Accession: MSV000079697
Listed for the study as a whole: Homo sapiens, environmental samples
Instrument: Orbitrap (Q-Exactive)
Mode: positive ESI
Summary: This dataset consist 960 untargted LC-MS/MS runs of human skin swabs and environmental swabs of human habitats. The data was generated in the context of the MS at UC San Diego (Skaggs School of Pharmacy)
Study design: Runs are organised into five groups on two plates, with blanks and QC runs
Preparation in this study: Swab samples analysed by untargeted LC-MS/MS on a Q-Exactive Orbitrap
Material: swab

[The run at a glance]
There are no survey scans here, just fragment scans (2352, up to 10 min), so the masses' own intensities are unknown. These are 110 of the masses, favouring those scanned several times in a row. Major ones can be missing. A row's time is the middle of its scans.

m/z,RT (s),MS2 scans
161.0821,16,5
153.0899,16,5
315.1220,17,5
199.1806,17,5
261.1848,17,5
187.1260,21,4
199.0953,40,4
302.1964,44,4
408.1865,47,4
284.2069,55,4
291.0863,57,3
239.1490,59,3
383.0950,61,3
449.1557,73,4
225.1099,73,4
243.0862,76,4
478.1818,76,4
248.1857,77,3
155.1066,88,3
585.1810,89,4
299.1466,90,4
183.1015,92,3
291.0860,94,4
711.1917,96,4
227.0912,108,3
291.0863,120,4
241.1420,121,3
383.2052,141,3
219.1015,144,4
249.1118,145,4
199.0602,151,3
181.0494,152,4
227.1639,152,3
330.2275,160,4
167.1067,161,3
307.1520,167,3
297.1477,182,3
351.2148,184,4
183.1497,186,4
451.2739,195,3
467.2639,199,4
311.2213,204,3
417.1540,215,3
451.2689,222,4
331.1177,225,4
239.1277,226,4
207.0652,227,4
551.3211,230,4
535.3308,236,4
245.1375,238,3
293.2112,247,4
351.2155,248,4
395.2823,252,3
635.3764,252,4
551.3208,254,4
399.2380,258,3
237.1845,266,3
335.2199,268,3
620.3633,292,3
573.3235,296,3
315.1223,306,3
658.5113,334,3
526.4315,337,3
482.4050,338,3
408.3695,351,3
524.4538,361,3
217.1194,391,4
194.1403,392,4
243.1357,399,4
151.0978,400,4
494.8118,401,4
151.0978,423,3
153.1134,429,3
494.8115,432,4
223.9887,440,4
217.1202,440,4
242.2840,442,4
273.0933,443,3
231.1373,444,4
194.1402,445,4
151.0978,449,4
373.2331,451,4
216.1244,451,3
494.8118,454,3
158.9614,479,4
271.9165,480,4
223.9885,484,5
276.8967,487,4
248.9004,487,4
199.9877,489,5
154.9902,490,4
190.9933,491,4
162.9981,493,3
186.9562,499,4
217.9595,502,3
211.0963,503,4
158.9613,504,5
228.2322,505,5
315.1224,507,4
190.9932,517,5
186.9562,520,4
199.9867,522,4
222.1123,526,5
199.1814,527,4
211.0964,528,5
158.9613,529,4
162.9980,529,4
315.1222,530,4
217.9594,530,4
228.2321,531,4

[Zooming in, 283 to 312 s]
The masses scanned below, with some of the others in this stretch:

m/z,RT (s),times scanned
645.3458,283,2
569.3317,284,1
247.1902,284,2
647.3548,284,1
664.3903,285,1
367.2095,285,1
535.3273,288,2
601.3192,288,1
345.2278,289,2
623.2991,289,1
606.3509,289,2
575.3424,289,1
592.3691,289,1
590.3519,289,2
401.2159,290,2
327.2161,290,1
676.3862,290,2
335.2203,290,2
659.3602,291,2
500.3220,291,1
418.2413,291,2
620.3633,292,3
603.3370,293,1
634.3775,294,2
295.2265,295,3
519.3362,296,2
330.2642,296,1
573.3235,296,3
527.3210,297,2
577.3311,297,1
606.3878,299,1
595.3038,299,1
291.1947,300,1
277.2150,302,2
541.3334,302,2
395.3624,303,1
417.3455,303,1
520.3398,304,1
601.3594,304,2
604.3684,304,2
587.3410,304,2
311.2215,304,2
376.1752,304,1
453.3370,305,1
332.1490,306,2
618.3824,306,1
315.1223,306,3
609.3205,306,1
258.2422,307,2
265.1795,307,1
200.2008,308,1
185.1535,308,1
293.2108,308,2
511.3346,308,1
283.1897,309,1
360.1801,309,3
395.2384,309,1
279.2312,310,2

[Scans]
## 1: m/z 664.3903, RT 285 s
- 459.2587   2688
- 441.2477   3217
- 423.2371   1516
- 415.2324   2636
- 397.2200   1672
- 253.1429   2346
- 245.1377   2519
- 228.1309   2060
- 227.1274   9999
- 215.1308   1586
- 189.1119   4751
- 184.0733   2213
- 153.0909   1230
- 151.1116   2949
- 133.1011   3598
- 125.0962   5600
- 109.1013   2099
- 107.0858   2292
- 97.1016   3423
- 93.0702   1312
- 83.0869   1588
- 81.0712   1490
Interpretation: Ion C32H58NO13+, likely [M+NH4]+ of C32H54O13; structure open. Estimated probability 0.99.
Peak formulas, by exact mass: 459.2587: C23H39O9+ | 441.2477: C23H37O8+ | 415.2324: C21H35O8+ | 253.1429: C14H21O4+ | 227.1274: C12H19O4+ | 215.1308: C14H17NO+• | 189.1119: C9H17O4+ | 153.0909: C9H13O2+ | 151.1116: C10H15O+ | 133.1011: C10H13+ | 109.1013: C8H13+ | 107.0858: C8H11+ | 97.1016: C7H13+ | 93.0702: C7H9+

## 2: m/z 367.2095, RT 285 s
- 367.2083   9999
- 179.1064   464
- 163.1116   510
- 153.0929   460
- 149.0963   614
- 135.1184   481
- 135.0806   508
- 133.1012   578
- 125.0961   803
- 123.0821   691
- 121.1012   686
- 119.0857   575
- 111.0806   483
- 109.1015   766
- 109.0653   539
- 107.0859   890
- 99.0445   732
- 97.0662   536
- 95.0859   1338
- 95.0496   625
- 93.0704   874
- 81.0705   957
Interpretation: Ion C18H32NaO6+, likely [M+Na]+ of C18H32O6; structure open. This ion alone may not settle the call. Estimated probability 0.90.
Peak formulas, by exact mass: 367.2083: C18H32NaO6+ (precursor) | 179.1064: C11H15O2+ | 163.1116: C11H15O+ | 149.0963: C10H13O+ | 133.1012: C10H13+ | 119.0857: C9H11+ | 111.0806: C7H11O+ | 109.1015: C8H13+ | 109.0653: C7H9O+ | 107.0859: C8H11+ | 99.0445: C5H7O2+ | 95.0859: C7H11+ | 95.0496: C6H7O+ | 93.0704: C7H9+ | 81.0705: C6H9+

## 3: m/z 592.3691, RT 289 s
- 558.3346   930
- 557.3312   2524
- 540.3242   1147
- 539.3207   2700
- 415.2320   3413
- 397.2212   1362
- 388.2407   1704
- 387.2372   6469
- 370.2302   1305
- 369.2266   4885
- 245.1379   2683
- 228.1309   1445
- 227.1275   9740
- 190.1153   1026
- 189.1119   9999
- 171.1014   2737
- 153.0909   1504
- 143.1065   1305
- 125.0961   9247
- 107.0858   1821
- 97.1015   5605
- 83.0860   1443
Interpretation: Ion C29H54NO11+, likely [M+NH4]+ of C29H50O11; structure open. Estimated probability 1.00.
Peak formulas, by exact mass: 557.3312: C29H49O10+ (loss of H2O + NH3) | 539.3207: C29H47O9+ (loss of 2 H2O + NH3) | 415.2320: C21H35O8+ | 387.2372: C20H35O7+ | 369.2266: C20H33O6+ | 245.1379: C12H21O5+ | 227.1275: C12H19O4+ | 189.1119: C9H17O4+ | 171.1014: C9H15O3+ | 153.0909: C9H13O2+ | 143.1065: C8H15O2+ | 107.0858: C8H11+ | 97.1015: C7H13+ | 83.0860: C6H11+

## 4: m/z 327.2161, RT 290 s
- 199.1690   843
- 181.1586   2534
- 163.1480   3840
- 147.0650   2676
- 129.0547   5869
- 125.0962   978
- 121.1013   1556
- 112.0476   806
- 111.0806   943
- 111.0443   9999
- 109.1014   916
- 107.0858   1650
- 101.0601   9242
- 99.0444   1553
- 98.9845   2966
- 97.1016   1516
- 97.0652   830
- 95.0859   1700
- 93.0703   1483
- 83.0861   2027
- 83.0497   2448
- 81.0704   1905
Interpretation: Ion formula probably C18H31O5+. Estimated probability 0.85.
Peak formulas, by exact mass: 199.1690: C12H23O2+ | 181.1586: C12H21O+ | 163.1480: C12H19+ | 147.0650: C6H11O4+ | 129.0547: C6H9O3+ | 111.0806: C7H11O+ | 111.0443: C6H7O2+ | 109.1014: C8H13+ | 107.0858: C8H11+ | 101.0601: C5H9O2+ | 99.0444: C5H7O2+ | 97.1016: C7H13+ | 97.0652: C6H9O+ | 95.0859: C7H11+ | 93.0703: C7H9+ | 83.0861: C6H11+ | 83.0497: C5H7O+ | 81.0704: C6H9+

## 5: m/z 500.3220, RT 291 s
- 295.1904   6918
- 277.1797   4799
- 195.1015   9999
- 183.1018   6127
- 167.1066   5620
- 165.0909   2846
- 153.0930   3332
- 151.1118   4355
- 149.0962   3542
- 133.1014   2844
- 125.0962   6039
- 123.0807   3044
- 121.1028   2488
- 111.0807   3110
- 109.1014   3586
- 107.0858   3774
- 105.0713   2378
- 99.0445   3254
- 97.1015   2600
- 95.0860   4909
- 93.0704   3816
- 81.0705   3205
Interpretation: Ion formula C26H46NO8+; adduct and structure open. Estimated probability 0.98.
Peak formulas, by exact mass: 295.1904: C17H27O4+ | 277.1797: C17H25O3+ | 195.1015: C11H15O3+ | 183.1018: C10H15O3+ | 167.1066: C10H15O2+ | 165.0909: C10H13O2+ | 151.1118: C10H15O+ | 149.0962: C10H13O+ | 133.1014: C10H13+ | 111.0807: C7H11O+ | 109.1014: C8H13+ | 107.0858: C8H11+ | 99.0445: C5H7O2+ | 97.1015: C7H13+ | 95.0860: C7H11+ | 93.0704: C7H9+ | 81.0705: C6H9+

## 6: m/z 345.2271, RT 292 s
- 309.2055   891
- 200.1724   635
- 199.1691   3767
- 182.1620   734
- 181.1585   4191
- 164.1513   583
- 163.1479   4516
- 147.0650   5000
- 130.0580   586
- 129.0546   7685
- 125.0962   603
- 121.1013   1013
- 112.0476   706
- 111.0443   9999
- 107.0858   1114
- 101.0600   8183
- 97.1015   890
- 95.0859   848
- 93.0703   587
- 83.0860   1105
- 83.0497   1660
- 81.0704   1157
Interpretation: Ion C18H33O6+, likely [M+H]+ of C18H32O6; structure open. Estimated probability 0.99.
Peak formulas, by exact mass: 309.2055: C18H29O4+ (loss of 2 H2O) | 199.1691: C12H23O2+ | 181.1585: C12H21O+ | 163.1479: C12H19+ | 147.0650: C6H11O4+ | 129.0546: C6H9O3+ | 111.0443: C6H7O2+ | 107.0858: C8H11+ | 101.0600: C5H9O2+ | 97.1015: C7H13+ | 95.0859: C7H11+ | 93.0703: C7H9+ | 83.0860: C6H11+ | 83.0497: C5H7O+ | 81.0704: C6H9+
Candidates for C18H32O6 [M+H]+, with the chance of each: O=C(O)CCCCCCCCCCCOC(=O)CCCCC(=O)O (in silico) 12% | other 88%

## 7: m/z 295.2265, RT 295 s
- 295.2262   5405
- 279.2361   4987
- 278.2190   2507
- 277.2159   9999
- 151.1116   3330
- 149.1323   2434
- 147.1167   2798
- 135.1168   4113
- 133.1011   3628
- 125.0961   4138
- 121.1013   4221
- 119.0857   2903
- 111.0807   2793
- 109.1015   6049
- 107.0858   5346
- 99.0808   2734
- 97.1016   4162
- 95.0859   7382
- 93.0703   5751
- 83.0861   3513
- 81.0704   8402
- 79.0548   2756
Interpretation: Ion formula C18H31O3+; adduct and structure open. Estimated probability 1.00.
Peak formulas, by exact mass: 295.2262: C18H31O3+ (precursor) | 277.2159: C18H29O2+ (loss of H2O) | 151.1116: C10H15O+ | 149.1323: C11H17+ | 147.1167: C11H15+ | 135.1168: C10H15+ | 133.1011: C10H13+ | 119.0857: C9H11+ | 111.0807: C7H11O+ | 109.1015: C8H13+ | 107.0858: C8H11+ | 99.0808: C6H11O+ | 97.1016: C7H13+ | 95.0859: C7H11+ | 93.0703: C7H9+ | 83.0861: C6H11+ | 81.0704: C6H9+ | 79.0548: C6H7+

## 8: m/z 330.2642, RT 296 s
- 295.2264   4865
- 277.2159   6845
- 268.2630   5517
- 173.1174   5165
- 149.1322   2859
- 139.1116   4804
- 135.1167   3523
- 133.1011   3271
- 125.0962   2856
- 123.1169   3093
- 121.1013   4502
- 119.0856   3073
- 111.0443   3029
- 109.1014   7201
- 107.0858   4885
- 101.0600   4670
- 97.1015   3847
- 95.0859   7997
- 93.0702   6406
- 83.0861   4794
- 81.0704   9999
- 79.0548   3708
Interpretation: Ion formula C18H36NO4+; adduct and structure open. Estimated probability 1.00.
Peak formulas, by exact mass: 295.2264: C18H31O3+ (loss of H2O + NH3) | 277.2159: C18H29O2+ (loss of 2 H2O + NH3) | 268.2630: C17H34NO+ (loss of CH2O3) | 173.1174: C9H17O3+ | 149.1322: C11H17+ | 139.1116: C9H15O+ | 135.1167: C10H15+ | 133.1011: C10H13+ | 123.1169: C9H15+ | 119.0856: C9H11+ | 111.0443: C6H7O2+ | 109.1014: C8H13+ | 107.0858: C8H11+ | 101.0600: C5H9O2+ | 97.1015: C7H13+ | 95.0859: C7H11+ | 93.0702: C7H9+ | 83.0861: C6H11+ | 81.0704: C6H9+ | 79.0548: C6H7+

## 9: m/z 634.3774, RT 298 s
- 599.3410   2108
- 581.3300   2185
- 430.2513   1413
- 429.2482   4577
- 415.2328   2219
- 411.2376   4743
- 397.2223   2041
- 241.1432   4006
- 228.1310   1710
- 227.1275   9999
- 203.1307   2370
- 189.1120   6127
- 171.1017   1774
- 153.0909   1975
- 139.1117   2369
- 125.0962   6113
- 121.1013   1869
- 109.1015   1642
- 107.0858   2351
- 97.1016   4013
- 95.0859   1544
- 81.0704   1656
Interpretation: Ion formula C31H56NO12+; adduct and structure open. Estimated probability 0.99.
Peak formulas, by exact mass: 429.2482: C22H37O8+ | 415.2328: C21H35O8+ | 411.2376: C22H35O7+ | 397.2223: C21H33O7+ | 241.1432: C13H21O4+ | 227.1275: C12H19O4+ | 203.1307: C13H17NO+• | 189.1120: C9H17O4+ | 171.1017: C9H15O3+ | 153.0909: C9H13O2+ | 139.1117: C9H15O+ | 109.1015: C8H13+ | 107.0858: C8H11+ | 97.1016: C7H13+ | 95.0859: C7H11+ | 81.0704: C6H9+

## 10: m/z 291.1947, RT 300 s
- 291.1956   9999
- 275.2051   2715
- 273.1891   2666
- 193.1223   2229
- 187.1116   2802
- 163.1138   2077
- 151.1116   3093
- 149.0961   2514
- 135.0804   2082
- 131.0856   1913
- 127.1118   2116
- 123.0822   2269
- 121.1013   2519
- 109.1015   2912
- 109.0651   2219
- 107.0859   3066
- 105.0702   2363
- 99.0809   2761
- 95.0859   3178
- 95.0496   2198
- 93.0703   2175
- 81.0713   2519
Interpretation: Ion C18H27O3+, likely [M+H]+ of C18H26O3; structure open. Estimated probability 0.85.
Peak formulas, by exact mass: 291.1956: C18H27O3+ (precursor) | 193.1223: C12H17O2+ (loss of C6H10O) | 187.1116: C13H15O+ | 151.1116: C10H15O+ | 149.0961: C10H13O+ | 131.0856: C10H11+ | 127.1118: C8H15O+ | 109.1015: C8H13+ | 109.0651: C7H9O+ | 107.0859: C8H11+ | 105.0702: C8H9+ | 99.0809: C6H11O+ | 95.0859: C7H11+ | 95.0496: C6H7O+ | 93.0703: C7H9+

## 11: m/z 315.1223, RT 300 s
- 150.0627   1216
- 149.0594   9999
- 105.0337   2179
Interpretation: Likely Diethylene glycol dibenzoate, O=C(OCCOCCOC(=O)c1ccccc1)c1ccccc1 or a close isomer (C18H18O5, [M+H]+). Estimated probability 0.89.
Peak formulas, by exact mass: 149.0594: C9H9O2+ | 105.0337: C7H5O+
Candidates for C18H18O5 [M+H]+, with the chance of each: Diethylene glycol dibenzoate, O=C(OCCOCCOC(=O)c1ccccc1)c1ccccc1 42% | other 58%

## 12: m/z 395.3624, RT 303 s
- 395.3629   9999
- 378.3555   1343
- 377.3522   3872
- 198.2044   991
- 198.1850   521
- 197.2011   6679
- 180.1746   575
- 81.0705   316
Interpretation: Ion formula probably C24H47N2O2+. Estimated probability 0.78.
Peak formulas, by exact mass: 395.3629: C24H47N2O2+ (precursor) | 377.3522: C24H45N2O+ (loss of H2O) | 198.1850: C12H24NO+ | 197.2011: C12H25N2+ | 180.1746: C12H22N+ | 81.0705: C6H9+

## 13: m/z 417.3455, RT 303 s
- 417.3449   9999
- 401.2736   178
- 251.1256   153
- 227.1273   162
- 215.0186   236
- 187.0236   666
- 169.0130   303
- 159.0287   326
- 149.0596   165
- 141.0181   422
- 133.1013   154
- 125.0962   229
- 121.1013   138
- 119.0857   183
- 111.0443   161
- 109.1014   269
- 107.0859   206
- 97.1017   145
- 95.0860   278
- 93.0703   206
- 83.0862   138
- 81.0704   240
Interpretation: Ion formula C24H46N2NaO2+; adduct and structure open. This ion alone may not settle the call. Estimated probability 0.93.
Peak formulas, by exact mass: 417.3449: C24H46N2NaO2+ (precursor) | 149.0596: C9H9O2+ | 133.1013: C10H13+ | 119.0857: C9H11+ | 111.0443: C6H7O2+ | 109.1014: C8H13+ | 107.0859: C8H11+ | 97.1017: C7H13+ | 95.0860: C7H11+ | 93.0703: C7H9+ | 83.0862: C6H11+ | 81.0704: C6H9+

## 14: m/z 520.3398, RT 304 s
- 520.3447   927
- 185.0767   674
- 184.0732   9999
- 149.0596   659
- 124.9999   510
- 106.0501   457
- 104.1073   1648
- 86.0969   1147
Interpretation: [M+H]+ of LPC 18:2, C26H50NO7P (rule-based lipid annotation).
Peak formulas, by exact mass: 520.3447: C26H51NO7P+ (precursor) | 184.0732: C5H15NO4P+ | 149.0596: C9H9O2+ | 124.9999: C2H6O4P+ | 106.0501: C3H8NO3+ | 104.1073: C5H14NO+ | 86.0969: C5H12N+

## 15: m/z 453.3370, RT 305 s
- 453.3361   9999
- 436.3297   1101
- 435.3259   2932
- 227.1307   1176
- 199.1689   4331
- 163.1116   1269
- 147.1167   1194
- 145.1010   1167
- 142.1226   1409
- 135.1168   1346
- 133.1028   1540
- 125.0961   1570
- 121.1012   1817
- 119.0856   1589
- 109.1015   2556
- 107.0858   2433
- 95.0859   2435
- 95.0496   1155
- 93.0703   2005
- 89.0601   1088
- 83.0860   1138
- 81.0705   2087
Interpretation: Ion formula C30H45O3+; adduct and structure open. Estimated probability 0.98.
Peak formulas, by exact mass: 453.3361: C30H45O3+ (precursor) | 435.3259: C30H43O2+ (loss of H2O) | 199.1689: C12H23O2+ | 163.1116: C11H15O+ | 147.1167: C11H15+ | 145.1010: C11H13+ | 135.1168: C10H15+ | 119.0856: C9H11+ | 109.1015: C8H13+ | 107.0858: C8H11+ | 95.0859: C7H11+ | 95.0496: C6H7O+ | 93.0703: C7H9+ | 83.0860: C6H11+ | 81.0705: C6H9+

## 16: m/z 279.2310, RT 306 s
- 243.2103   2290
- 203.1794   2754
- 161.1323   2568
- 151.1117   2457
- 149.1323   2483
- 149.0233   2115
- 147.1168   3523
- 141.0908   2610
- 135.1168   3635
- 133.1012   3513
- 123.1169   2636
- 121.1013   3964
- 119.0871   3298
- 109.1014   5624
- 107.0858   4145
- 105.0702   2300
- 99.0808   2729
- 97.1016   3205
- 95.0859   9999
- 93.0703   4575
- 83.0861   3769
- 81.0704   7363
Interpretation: Ion formula C18H31O2+; adduct and structure open. Estimated probability 1.00.
Peak formulas, by exact mass: 243.2103: C18H27+ (loss of 2 H2O) | 203.1794: C15H23+ (loss of C3H8O2) | 161.1323: C12H17+ | 151.1117: C10H15O+ | 149.1323: C11H17+ | 147.1168: C11H15+ | 141.0908: C8H13O2+ | 135.1168: C10H15+ | 133.1012: C10H13+ | 123.1169: C9H15+ | 109.1014: C8H13+ | 107.0858: C8H11+ | 105.0702: C8H9+ | 99.0808: C6H11O+ | 97.1016: C7H13+ | 95.0859: C7H11+ | 93.0703: C7H9+ | 83.0861: C6H11+ | 81.0704: C6H9+

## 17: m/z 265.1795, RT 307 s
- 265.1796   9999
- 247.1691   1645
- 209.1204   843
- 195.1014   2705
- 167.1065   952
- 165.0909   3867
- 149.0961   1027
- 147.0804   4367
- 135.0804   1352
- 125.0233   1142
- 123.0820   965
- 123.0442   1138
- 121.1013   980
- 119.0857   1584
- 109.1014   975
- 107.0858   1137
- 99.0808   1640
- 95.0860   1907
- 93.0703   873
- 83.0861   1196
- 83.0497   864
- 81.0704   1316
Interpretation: Ion formula C16H25O3+; adduct and structure open. Estimated probability 1.00.
Peak formulas, by exact mass: 265.1796: C16H25O3+ (precursor) | 247.1691: C16H23O2+ (loss of H2O) | 195.1014: C11H15O3+ (loss of C5H10) | 167.1065: C10H15O2+ (loss of C6H10O) | 165.0909: C10H13O2+ | 149.0961: C10H13O+ | 147.0804: C10H11O+ | 125.0233: C6H5O3+ | 123.0442: C7H7O2+ | 119.0857: C9H11+ | 109.1014: C8H13+ | 107.0858: C8H11+ | 99.0808: C6H11O+ | 95.0860: C7H11+ | 93.0703: C7H9+ | 83.0861: C6H11+ | 83.0497: C5H7O+ | 81.0704: C6H9+

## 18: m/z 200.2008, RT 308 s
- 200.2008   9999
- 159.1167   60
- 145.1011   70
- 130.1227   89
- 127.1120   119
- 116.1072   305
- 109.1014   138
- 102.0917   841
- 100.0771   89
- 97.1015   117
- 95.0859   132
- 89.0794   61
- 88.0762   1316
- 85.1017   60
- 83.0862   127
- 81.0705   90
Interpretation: Ion formula C12H26NO+; adduct and structure open. Estimated probability 1.00.
Peak formulas, by exact mass: 200.2008: C12H26NO+ (precursor) | 130.1227: C7H16NO+ (loss of C5H10) | 127.1120: C8H15O+ (loss of C4H11N) | 116.1072: C6H14NO+ (loss of C6H12) | 109.1014: C8H13+ | 102.0917: C5H12NO+ (loss of C7H14) | 97.1015: C7H13+ | 95.0859: C7H11+ | 88.0762: C4H10NO+ | 85.1017: C6H13+ | 83.0862: C6H11+ | 81.0705: C6H9+

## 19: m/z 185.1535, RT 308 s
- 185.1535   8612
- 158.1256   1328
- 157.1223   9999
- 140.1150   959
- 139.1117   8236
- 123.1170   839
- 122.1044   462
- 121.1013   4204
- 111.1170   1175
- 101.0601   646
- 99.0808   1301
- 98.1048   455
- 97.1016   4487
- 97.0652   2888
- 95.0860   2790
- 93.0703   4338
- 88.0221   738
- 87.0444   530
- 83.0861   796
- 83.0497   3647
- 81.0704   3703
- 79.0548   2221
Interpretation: Ion formula C11H21O2+; adduct and structure open. Estimated probability 0.99.
Peak formulas, by exact mass: 185.1535: C11H21O2+ (precursor) | 157.1223: C9H17O2+ (loss of C2H4) | 139.1117: C9H15O+ (loss of C2H6O) | 123.1170: C9H15+ (loss of C2H6O2) | 111.1170: C8H15+ (loss of C3H6O2) | 101.0601: C5H9O2+ (loss of C6H12) | 99.0808: C6H11O+ (loss of C5H10O) | 97.1016: C7H13+ (loss of C4H8O2) | 97.0652: C6H9O+ (loss of C5H12O) | 95.0860: C7H11+ (loss of C4H10O2) | 93.0703: C7H9+ | 87.0444: C4H7O2+ (loss of C7H14) | 83.0861: C6H11+ | 83.0497: C5H7O+ | 81.0704: C6H9+ | 79.0548: C6H7+

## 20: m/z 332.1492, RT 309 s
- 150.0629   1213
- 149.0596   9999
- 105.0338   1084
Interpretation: Elutes with scan 11, and together they fit one molecule, C18H18O5, as [M+H]+ there and [M+NH4]+ here. C18H18O5, seen as [M+NH4]+; assigned to Diethylene glycol dibenzoate, O=C(OCCOCCOC(=O)c1ccccc1)c1ccccc1. Estimated probability 0.97. Class: Benzene and substituted derivatives.
Peak formulas, by exact mass: 149.0596: C9H9O2+ (piece *CCOC(=O)c1ccccc1) | 105.0338: C7H5O+ benzoyl
Candidates for C18H18O5 [M+NH4]+, with the chance of each: Diethylene glycol dibenzoate, O=C(OCCOCCOC(=O)c1ccccc1)c1ccccc1 97% | other 3%

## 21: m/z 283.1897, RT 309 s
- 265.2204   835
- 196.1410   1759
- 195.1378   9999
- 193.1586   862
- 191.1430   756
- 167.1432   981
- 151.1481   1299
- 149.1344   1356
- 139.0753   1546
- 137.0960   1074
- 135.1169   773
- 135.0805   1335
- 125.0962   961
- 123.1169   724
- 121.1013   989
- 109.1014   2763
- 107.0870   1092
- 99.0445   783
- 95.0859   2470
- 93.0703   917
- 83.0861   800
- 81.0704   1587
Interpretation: Ion C16H27O4+, likely [M+H]+ of C16H26O4; structure open. Estimated probability 0.91.
Peak formulas, by exact mass: 195.1378: C12H19O2+ (loss of C4H8O2) | 193.1586: C13H21O+ (loss of C3H6O3) | 191.1430: C13H19O+ (loss of C3H8O3) | 167.1432: C11H19O+ | 151.1481: C11H19+ | 139.0753: C8H11O2+ | 137.0960: C9H13O+ | 135.1169: C10H15+ | 123.1169: C9H15+ | 109.1014: C8H13+ | 99.0445: C5H7O2+ | 95.0859: C7H11+ | 93.0703: C7H9+ | 83.0861: C6H11+ | 81.0704: C6H9+

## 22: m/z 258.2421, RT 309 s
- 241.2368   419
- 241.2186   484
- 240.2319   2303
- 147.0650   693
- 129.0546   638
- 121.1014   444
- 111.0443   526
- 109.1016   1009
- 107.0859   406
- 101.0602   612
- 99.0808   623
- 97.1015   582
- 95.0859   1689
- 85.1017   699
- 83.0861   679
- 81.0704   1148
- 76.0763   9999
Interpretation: [M+H]+ of C15H31NO2. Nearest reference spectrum Lauric isopropanolamide, CCCCCCCCCCCC(=O)NCC(C)O; the fit is partial, so an isomer is as likely. The spectrum does not place double bonds or branches.
Peak formulas, by exact mass: 240.2319: C15H30NO+ (loss of H2O) | 109.1016: C8H13+ | 97.1015: C7H13+ | 95.0859: C7H11+ | 85.1017: C6H13+ | 83.0861: C6H11+ | 81.0704: C6H9+ | 76.0763: C3H10NO+

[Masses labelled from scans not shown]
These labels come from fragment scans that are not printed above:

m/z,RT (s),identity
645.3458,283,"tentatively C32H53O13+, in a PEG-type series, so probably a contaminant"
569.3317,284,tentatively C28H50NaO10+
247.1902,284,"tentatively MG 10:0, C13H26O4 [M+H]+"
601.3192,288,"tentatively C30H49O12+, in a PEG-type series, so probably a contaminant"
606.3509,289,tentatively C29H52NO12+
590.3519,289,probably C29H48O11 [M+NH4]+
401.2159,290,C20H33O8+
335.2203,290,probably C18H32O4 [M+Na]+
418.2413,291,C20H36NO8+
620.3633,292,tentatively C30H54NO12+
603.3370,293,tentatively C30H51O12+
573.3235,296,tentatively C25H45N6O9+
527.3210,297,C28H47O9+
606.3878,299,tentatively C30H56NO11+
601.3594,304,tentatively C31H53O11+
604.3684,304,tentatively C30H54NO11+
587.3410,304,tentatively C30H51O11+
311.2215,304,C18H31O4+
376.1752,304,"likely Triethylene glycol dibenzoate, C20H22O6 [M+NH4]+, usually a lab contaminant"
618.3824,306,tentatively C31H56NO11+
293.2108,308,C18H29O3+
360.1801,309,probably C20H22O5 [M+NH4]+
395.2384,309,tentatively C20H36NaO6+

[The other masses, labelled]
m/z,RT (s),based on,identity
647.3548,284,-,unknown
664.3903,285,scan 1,probably C32H54O13 [M+NH4]+
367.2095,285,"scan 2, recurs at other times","probably C18H32O6 [M+Na]+ (perhaps background, or a peak's tail)"
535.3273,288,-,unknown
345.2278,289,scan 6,probably C18H32O6 [M+H]+
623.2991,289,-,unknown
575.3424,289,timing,probably [M+H]+ of the molecule that gives 592.3691 (C29H50O11)
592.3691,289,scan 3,probably C29H50O11 [M+NH4]+
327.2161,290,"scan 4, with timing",probably [M+H-H2O]+ of the molecule that gives 345.2278 (C18H32O6)
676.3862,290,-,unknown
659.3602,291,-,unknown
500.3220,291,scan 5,C26H46NO8+
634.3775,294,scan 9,C31H56NO12+
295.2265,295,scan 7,C18H31O3+
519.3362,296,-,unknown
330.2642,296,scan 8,C18H36NO4+
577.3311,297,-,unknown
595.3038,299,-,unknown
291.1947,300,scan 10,probably C18H26O3 [M+H]+
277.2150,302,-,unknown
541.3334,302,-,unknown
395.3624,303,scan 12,tentatively C24H47N2O2+
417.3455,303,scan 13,probably C24H46N2NaO2+
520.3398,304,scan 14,"LPC 18:2, C26H50NO7P [M+H]+"
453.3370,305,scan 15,C30H45O3+
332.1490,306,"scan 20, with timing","probably [M+NH4]+ of the molecule that gives 315.1223 (likely Diethylene glycol dibenzoate or an isomer), usually a lab contaminant"
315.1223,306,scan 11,"likely Diethylene glycol dibenzoate or an isomer, C18H18O5 [M+H]+, usually a lab contaminant"
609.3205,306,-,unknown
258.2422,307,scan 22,"tentatively Lauric isopropanolamide or an isomer, C15H31NO2 [M+H]+"
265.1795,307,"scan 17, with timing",probably [M+H-H2O]+ of the molecule that gives 283.1897 (C16H26O4)
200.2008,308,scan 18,C12H26NO+
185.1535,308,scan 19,C11H21O2+
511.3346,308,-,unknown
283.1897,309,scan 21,probably C16H26O4 [M+H]+
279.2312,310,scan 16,C18H31O2+

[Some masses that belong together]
- At 289 s, 2 masses probably come from one molecule, C18H32O6: 345.2278 [M+H]+ and 327.2161 [M+H-H2O]+.
- At 289 s, 2 masses probably come from one molecule, C29H50O11: 592.3691 [M+NH4]+ and 575.3424 [M+H]+.
- At 306 s, 2 masses probably come from one molecule, likely Diethylene glycol dibenzoate or an isomer (C18H18O5), usually a lab contaminant: 315.1223 [M+H]+ and 332.1490 [M+NH4]+.
- At 309 s, 2 masses probably come from one molecule, C16H26O4: 283.1897 [M+H]+ and 265.1795 [M+H-H2O]+.